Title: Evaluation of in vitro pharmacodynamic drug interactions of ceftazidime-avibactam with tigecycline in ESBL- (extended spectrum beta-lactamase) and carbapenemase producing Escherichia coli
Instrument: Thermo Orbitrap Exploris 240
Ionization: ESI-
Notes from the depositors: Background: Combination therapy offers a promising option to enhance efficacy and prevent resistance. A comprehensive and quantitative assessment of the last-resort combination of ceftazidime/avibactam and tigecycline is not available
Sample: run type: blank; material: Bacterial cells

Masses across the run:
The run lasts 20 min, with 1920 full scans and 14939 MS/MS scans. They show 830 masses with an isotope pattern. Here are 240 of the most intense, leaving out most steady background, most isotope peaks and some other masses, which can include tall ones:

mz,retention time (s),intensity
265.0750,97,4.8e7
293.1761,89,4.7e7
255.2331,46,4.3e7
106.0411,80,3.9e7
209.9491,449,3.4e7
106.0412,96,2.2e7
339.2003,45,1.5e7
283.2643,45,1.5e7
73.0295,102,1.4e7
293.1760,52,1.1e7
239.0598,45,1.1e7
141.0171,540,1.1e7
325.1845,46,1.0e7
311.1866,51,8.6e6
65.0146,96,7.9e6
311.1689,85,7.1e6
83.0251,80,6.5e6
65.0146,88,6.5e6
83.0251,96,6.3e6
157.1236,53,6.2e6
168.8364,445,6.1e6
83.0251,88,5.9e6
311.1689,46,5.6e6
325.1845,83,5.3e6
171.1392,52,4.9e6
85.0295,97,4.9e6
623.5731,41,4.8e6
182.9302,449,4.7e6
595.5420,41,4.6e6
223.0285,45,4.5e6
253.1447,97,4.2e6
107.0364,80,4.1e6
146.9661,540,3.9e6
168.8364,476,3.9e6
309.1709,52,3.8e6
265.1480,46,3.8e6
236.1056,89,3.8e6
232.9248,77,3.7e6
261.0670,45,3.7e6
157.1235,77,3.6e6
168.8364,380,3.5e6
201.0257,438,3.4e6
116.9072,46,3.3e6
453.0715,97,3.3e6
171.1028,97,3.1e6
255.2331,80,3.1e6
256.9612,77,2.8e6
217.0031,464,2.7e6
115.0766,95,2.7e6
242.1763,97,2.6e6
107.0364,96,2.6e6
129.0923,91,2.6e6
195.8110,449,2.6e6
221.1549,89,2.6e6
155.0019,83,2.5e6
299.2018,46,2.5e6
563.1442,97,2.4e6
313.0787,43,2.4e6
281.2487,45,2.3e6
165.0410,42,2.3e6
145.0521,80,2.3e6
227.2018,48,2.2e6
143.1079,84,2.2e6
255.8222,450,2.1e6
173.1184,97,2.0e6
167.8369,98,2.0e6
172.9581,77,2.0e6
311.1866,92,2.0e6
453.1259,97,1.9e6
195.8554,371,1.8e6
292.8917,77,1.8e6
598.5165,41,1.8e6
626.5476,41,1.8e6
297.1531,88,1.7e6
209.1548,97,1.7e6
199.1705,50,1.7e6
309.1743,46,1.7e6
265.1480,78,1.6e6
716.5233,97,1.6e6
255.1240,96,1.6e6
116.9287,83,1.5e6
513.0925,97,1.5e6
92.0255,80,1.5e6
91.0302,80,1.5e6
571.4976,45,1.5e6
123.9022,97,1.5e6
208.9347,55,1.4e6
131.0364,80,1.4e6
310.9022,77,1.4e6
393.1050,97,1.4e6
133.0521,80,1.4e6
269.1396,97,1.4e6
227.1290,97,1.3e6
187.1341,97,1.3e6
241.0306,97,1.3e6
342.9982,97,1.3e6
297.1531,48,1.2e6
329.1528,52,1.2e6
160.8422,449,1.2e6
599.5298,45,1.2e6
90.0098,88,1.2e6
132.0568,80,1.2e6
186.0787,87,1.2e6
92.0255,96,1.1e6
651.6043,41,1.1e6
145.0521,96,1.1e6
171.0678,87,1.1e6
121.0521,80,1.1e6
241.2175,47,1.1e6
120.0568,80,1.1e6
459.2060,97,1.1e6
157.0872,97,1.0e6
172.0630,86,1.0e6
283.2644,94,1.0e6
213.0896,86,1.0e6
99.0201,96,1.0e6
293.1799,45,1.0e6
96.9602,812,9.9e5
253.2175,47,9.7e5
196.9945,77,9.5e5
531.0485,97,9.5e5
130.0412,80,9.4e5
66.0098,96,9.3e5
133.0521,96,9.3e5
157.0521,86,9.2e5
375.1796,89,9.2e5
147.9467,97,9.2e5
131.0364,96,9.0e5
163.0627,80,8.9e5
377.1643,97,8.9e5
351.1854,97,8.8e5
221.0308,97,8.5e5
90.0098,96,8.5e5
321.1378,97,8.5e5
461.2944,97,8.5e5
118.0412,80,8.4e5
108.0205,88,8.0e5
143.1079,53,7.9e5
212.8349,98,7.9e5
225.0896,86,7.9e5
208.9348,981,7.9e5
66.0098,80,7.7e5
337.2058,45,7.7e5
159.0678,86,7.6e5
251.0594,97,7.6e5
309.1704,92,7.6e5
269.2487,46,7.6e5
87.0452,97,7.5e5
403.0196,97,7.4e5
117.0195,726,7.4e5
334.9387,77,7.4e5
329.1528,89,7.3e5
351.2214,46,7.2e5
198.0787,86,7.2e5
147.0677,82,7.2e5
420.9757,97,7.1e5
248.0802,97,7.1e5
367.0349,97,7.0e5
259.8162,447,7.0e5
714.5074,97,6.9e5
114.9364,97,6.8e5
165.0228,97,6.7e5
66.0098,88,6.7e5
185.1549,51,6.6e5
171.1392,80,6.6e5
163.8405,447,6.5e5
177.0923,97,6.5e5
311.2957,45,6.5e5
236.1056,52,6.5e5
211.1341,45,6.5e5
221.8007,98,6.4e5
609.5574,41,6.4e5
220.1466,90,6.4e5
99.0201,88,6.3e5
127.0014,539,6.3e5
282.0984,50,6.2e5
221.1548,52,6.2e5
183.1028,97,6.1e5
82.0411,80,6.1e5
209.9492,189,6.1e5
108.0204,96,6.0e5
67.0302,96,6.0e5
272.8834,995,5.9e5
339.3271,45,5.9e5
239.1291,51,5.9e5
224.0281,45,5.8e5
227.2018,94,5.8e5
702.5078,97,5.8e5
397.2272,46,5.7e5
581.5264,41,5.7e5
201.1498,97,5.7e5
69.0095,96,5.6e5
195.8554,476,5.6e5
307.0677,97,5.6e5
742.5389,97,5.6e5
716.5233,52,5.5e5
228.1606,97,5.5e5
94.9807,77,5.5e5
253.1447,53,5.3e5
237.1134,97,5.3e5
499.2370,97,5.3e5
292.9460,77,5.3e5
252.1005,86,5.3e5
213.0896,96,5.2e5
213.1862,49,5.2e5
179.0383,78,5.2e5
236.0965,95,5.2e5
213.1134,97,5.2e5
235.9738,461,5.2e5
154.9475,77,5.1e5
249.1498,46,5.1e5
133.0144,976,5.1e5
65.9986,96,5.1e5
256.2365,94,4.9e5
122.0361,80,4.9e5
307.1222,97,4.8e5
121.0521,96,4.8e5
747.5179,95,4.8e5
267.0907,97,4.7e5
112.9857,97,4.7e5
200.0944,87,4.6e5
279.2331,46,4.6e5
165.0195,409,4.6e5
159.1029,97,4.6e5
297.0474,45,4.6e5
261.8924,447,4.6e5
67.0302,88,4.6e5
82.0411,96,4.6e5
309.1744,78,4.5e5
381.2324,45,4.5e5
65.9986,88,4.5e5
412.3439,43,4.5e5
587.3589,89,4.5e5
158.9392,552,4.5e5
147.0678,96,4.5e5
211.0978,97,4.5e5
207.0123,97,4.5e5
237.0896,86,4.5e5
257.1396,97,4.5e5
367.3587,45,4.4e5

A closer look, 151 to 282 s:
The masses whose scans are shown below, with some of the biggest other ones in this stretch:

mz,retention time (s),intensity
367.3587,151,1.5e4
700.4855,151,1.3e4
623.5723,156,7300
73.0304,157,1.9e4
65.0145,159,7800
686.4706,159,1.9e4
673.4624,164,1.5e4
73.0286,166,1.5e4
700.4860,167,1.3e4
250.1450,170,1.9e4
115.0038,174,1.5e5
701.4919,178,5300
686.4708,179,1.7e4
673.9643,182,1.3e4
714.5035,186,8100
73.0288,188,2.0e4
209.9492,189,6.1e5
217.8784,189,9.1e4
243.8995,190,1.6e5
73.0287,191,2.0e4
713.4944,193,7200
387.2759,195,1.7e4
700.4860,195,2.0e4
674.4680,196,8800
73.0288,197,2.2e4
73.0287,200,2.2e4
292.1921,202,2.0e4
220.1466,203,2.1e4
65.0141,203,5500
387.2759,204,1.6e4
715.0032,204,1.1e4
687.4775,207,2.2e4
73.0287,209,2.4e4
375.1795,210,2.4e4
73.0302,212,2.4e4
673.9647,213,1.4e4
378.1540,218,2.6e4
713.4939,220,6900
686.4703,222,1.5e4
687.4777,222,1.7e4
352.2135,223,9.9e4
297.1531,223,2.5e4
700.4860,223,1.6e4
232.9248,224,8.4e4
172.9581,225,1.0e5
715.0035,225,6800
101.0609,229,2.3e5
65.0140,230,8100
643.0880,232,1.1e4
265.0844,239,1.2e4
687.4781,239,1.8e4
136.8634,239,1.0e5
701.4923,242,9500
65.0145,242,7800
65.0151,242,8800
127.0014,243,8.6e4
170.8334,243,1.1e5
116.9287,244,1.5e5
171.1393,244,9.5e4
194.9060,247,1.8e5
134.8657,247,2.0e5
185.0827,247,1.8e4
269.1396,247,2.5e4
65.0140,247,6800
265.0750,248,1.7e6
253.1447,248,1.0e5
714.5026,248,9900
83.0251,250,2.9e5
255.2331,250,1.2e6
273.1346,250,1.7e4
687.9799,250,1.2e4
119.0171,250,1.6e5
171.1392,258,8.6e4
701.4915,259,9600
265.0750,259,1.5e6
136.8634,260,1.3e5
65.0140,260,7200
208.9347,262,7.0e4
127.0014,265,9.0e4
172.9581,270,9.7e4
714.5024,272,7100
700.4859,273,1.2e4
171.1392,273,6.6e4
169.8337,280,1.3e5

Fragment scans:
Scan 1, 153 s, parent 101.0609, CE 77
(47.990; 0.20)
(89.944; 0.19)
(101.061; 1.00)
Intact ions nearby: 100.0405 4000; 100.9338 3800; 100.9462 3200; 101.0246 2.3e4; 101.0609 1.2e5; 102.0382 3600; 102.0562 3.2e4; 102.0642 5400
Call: Ion formula C5H9O2-; adduct and structure open. This scan alone may not settle the call.

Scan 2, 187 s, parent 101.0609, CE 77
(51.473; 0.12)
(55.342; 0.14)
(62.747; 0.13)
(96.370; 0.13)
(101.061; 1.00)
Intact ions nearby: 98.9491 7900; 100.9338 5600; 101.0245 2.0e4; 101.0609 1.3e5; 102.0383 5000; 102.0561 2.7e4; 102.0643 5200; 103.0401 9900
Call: Tentative composition C5H9O2-. This scan alone may not settle the call.

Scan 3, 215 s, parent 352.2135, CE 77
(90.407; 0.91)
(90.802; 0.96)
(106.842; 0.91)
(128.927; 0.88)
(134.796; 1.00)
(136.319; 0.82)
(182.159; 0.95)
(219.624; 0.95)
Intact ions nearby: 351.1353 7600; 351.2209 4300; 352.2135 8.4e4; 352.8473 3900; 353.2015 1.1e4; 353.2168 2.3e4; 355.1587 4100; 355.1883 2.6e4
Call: Tentative composition C19H30NO5-. This scan alone may not settle the call. Much of the strong signal is not assigned to this ion.

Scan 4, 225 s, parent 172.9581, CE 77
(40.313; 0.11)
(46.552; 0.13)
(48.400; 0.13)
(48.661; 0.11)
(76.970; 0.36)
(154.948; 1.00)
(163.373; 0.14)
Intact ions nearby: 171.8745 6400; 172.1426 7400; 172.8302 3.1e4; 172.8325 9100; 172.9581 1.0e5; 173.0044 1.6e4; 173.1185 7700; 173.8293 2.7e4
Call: Ion formula C2H5O5S2-; adduct and structure open. This scan alone may not settle the call.
Peaks: m/z 154.948 C2H3O4S2- (loss of H2O); m/z 76.970 CHO2S- (loss of CH4O3S)

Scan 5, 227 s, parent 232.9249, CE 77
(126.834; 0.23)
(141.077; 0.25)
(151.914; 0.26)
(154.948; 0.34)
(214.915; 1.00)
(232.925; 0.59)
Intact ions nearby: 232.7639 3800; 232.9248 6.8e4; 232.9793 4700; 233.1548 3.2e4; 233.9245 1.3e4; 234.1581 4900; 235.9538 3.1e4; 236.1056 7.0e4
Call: Likely inorganic or metal-containing ion.

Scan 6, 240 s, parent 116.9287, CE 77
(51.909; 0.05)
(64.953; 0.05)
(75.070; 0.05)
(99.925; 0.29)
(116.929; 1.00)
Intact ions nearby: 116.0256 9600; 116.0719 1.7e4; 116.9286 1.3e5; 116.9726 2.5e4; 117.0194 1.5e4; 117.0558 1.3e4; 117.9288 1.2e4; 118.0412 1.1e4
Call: Likely inorganic or metal-containing ion.

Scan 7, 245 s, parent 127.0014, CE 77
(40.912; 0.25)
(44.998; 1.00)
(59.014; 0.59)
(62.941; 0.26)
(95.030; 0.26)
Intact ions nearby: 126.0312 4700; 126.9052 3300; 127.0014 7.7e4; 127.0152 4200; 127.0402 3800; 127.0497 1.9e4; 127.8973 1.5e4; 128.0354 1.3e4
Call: Probably not a sample metabolite as such: salt cluster ion, C3H4O4Na-. This scan alone may not settle the call.

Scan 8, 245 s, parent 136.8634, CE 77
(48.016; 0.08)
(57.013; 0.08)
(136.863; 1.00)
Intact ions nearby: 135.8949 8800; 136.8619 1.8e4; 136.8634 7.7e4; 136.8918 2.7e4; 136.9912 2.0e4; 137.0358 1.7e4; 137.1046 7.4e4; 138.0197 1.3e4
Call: Likely inorganic or metal-containing ion. This scan alone may not settle the call. The spectrum may be mixed.

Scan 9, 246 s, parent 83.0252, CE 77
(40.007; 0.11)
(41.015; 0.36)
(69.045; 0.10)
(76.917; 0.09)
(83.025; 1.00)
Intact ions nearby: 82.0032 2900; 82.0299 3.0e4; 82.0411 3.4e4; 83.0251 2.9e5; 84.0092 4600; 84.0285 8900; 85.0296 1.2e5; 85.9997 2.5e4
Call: Tentative composition C3H3N2O-.

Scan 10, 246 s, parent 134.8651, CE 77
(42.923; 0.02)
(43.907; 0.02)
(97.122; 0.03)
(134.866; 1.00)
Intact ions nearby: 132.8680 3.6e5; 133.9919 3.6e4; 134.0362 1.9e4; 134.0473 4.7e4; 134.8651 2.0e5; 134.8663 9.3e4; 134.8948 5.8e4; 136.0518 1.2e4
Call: Likely inorganic or metal-containing ion. This scan alone may not settle the call.

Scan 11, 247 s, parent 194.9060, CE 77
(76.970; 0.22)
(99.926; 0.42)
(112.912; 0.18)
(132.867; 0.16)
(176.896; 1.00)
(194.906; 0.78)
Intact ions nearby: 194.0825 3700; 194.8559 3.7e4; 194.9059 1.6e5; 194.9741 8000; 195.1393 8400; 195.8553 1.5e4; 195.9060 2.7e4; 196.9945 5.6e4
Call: Likely inorganic or metal-containing ion.

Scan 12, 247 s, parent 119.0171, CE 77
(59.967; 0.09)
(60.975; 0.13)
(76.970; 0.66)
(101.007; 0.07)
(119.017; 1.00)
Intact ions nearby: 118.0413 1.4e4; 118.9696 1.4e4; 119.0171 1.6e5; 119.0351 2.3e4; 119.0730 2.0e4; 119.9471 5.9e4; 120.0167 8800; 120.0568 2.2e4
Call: Tentative composition C4H7O2S-.
Peaks: m/z 119.017 precursor; m/z 101.007 C4H5OS- (loss of H2O); m/z 76.970 CHO2S- (loss of C3H6); m/z 60.975 CHOS- (loss of C3H6O)

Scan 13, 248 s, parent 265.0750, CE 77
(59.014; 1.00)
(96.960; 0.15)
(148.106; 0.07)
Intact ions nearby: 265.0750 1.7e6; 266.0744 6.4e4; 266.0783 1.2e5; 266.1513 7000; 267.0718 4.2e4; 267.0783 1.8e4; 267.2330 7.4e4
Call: Likely formula C10H18O6S ([M-H]-, ion C10H17O6S-).
Peaks: m/z 96.960 HO4S-; m/z 59.014 C2H3O2-

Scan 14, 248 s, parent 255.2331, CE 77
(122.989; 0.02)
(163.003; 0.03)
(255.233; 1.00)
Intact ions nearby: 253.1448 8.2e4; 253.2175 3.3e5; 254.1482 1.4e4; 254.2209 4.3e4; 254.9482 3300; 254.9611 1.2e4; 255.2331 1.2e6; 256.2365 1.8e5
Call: Ion formula C16H31O2-; adduct and structure open. This scan alone may not settle the call.

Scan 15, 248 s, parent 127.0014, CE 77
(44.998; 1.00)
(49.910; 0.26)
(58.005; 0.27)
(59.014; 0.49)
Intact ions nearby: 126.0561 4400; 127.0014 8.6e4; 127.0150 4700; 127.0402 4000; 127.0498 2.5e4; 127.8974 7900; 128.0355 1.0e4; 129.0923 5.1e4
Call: Probably not a sample metabolite as such: salt cluster ion, C3H4O4Na-. This scan alone may not settle the call.

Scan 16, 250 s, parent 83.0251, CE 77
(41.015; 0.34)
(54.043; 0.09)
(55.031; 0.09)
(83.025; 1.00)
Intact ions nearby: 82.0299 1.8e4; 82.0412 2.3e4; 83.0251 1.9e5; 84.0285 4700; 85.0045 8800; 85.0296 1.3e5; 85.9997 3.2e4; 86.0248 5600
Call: Tentative composition C3H3N2O-. This scan alone may not settle the call.
Peaks: m/z 83.025 precursor; m/z 55.031 C2H3N2- (loss of CO)

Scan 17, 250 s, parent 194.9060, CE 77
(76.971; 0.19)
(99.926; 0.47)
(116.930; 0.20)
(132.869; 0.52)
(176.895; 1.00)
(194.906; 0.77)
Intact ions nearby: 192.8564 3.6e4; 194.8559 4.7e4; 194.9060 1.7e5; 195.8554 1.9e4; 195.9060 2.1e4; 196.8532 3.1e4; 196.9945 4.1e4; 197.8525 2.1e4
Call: Likely inorganic or metal-containing ion.

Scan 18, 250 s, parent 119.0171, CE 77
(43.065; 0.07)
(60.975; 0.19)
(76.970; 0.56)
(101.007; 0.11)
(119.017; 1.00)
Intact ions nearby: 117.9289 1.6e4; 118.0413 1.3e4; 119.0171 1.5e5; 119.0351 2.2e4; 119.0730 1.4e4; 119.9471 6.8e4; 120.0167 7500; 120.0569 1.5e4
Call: Tentative composition C4H7O2S-. Likely class: Sulfonyls.
Peaks: m/z 119.017 precursor; m/z 101.007 C4H5OS- (loss of H2O); m/z 76.970 CHO2S- (loss of C3H6); m/z 60.975 CHOS- (loss of C3H6O)

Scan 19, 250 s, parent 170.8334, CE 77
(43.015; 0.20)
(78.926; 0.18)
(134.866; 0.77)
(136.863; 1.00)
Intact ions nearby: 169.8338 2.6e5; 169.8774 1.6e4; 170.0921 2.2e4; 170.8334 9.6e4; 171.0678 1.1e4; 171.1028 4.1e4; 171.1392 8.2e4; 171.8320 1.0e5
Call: Likely inorganic or metal-containing ion. The spectrum may be mixed.

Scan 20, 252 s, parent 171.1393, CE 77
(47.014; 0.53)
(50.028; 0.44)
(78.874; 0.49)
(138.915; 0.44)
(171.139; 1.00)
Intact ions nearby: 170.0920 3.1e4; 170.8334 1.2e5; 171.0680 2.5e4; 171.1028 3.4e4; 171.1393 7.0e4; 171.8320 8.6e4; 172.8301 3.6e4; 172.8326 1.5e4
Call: Ion formula C10H19O2-; adduct and structure open. This scan alone may not settle the call. The spectrum may be mixed.

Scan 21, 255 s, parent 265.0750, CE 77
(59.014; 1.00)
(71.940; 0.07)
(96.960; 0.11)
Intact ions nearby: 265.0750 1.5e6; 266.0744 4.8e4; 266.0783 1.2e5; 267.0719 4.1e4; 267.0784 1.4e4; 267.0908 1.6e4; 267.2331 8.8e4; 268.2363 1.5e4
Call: Likely formula C10H18O6S ([M-H]-, ion C10H17O6S-).
Peaks: m/z 96.960 HO4S-; m/z 59.014 C2H3O2-

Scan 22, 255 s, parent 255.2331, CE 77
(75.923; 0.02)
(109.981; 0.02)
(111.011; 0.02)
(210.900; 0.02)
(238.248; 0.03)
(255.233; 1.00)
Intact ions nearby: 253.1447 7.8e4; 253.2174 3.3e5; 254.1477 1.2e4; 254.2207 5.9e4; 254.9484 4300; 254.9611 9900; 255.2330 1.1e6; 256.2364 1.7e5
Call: Ion formula C16H31O2-; adduct and structure open. This scan alone may not settle the call.

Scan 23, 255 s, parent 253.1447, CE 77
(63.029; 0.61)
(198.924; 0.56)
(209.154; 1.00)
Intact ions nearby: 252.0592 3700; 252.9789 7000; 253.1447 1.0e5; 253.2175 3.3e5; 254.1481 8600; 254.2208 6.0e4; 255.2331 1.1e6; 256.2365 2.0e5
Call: Ion formula C14H21O4-; adduct and structure open. This scan alone may not settle the call. The spectrum may be mixed.

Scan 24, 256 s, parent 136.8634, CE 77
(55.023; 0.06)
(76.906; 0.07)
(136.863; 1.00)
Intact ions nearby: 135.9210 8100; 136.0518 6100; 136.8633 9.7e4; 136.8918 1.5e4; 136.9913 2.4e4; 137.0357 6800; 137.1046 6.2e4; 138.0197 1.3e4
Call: Likely inorganic or metal-containing ion. This scan alone may not settle the call. The spectrum may be mixed.

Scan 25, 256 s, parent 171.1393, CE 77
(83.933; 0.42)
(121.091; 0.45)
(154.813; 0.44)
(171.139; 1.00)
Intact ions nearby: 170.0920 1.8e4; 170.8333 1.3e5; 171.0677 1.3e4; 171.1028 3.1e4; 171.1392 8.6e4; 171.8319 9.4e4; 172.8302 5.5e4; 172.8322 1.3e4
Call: Tentative composition C10H19O2-. This scan alone may not settle the call. Much of the strong signal is not assigned to this ion. The spectrum may be mixed.

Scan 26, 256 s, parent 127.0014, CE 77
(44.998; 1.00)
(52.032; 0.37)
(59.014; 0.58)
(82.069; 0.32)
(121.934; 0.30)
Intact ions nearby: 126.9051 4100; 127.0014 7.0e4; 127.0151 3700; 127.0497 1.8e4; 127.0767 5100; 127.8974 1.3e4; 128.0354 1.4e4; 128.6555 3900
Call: Probably not a sample metabolite as such: salt cluster ion, C3H4O4Na-. This scan alone may not settle the call.

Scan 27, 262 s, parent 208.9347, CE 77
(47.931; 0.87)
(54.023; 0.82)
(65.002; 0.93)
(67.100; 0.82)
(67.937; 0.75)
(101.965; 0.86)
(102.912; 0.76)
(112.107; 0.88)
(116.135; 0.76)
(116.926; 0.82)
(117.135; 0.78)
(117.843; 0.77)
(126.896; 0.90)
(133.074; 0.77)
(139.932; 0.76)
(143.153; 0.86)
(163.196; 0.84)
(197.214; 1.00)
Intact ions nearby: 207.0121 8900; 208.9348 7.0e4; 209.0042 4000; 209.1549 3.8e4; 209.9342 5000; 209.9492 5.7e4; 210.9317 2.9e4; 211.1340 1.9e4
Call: Tentative composition C2H6ClO5S2-. Another ion of the same compound would help confirm this. Much of the strong signal is not assigned to this ion.

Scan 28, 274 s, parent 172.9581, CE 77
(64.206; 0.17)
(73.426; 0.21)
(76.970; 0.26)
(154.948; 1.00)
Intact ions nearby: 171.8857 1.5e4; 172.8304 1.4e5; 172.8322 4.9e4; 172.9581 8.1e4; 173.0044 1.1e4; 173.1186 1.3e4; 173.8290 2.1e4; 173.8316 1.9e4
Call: Tentative composition C2H5O5S2-. This scan alone may not settle the call. The spectrum may be mixed.
Peaks: m/z 154.948 C2H3O4S2- (loss of H2O); m/z 76.970 CHO2S- (loss of CH4O3S)

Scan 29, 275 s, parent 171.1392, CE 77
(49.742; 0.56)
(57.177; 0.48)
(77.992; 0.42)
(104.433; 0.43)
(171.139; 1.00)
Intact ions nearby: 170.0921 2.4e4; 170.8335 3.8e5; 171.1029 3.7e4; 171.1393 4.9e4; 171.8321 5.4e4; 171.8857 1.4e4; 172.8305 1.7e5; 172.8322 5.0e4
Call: Ion formula C10H19O2-; adduct and structure open. This scan alone may not settle the call. The spectrum may be mixed.

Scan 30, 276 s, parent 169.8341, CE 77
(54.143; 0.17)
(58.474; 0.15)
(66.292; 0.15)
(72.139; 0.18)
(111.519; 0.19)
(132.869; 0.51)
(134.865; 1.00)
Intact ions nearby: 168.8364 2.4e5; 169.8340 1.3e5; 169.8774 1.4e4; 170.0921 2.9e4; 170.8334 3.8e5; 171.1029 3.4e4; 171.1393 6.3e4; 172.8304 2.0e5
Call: Likely inorganic or metal-containing ion. This scan alone may not settle the call.

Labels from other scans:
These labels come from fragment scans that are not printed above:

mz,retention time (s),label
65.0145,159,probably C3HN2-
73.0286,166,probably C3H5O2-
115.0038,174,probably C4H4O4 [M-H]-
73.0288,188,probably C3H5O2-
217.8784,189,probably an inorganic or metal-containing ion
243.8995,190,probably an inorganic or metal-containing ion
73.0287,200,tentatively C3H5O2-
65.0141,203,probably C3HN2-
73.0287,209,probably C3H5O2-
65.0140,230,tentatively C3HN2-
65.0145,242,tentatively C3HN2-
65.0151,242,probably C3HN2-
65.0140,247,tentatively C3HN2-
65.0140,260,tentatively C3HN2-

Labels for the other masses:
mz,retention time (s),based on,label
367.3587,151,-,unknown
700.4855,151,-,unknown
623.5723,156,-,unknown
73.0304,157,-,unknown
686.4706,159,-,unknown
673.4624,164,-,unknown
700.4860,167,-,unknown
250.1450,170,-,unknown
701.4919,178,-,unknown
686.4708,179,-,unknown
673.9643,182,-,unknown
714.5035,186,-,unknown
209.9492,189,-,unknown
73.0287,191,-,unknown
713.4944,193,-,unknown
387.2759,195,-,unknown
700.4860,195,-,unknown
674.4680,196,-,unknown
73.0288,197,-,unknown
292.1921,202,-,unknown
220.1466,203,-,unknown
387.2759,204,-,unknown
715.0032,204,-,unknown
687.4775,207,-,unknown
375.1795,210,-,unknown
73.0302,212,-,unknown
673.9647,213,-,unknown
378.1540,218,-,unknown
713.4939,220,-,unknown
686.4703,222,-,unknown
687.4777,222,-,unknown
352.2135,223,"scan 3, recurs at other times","tentatively C19H30NO5- (the spectrum may be mixed) (perhaps background, or a peak's tail)"
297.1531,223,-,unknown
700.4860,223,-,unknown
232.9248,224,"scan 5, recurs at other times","probably an inorganic or metal-containing ion (perhaps background, or a peak's tail)"
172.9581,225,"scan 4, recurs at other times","probably C2H5O5S2- (perhaps background, or a peak's tail)"
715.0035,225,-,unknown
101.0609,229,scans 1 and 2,probably C5H9O2-
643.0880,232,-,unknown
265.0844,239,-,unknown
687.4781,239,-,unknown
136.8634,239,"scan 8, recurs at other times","probably an inorganic or metal-containing ion (perhaps background, or a peak's tail)"
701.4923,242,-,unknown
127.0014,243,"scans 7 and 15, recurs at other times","probably a salt cluster ion (perhaps background, or a peak's tail)"
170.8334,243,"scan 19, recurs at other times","probably an inorganic or metal-containing ion (perhaps background, or a peak's tail)"
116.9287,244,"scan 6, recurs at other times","probably an inorganic or metal-containing ion (perhaps background, or a peak's tail)"
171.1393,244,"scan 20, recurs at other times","probably C10H19O2- (the spectrum may be mixed) (perhaps background, or a peak's tail)"
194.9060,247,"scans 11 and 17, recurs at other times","probably an inorganic or metal-containing ion (perhaps background, or a peak's tail)"
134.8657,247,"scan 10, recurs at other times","probably an inorganic or metal-containing ion (perhaps background, or a peak's tail)"
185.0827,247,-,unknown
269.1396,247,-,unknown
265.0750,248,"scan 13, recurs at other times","probably C10H18O6S [M-H]- (perhaps background, or a peak's tail)"
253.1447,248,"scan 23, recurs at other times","probably C14H21O4- (the spectrum may be mixed) (perhaps background, or a peak's tail)"
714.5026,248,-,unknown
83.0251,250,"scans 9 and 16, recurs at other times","tentatively C3H3N2O- (perhaps background, or a peak's tail)"
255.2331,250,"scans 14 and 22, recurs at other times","probably C16H31O2- (perhaps background, or a peak's tail)"
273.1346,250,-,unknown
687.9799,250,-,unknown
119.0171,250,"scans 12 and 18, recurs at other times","tentatively C4H7O2S- (perhaps background, or a peak's tail)"
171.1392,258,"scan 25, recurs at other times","tentatively C10H19O2- (the spectrum may be mixed) (perhaps background, or a peak's tail)"
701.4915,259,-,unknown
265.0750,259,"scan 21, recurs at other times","probably C10H18O6S [M-H]- (perhaps background, or a peak's tail)"
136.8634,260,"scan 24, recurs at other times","probably an inorganic or metal-containing ion (perhaps background, or a peak's tail)"
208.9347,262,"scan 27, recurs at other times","tentatively C2H6ClO5S2- (the spectrum may be mixed) (perhaps background, or a peak's tail)"
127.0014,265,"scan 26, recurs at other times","probably a salt cluster ion (perhaps background, or a peak's tail)"
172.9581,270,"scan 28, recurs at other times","tentatively C2H5O5S2- (the spectrum may be mixed) (perhaps background, or a peak's tail)"
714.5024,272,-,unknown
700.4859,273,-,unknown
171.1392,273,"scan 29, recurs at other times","probably C10H19O2- (the spectrum may be mixed) (perhaps background, or a peak's tail)"
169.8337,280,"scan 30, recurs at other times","probably an inorganic or metal-containing ion (perhaps background, or a peak's tail)"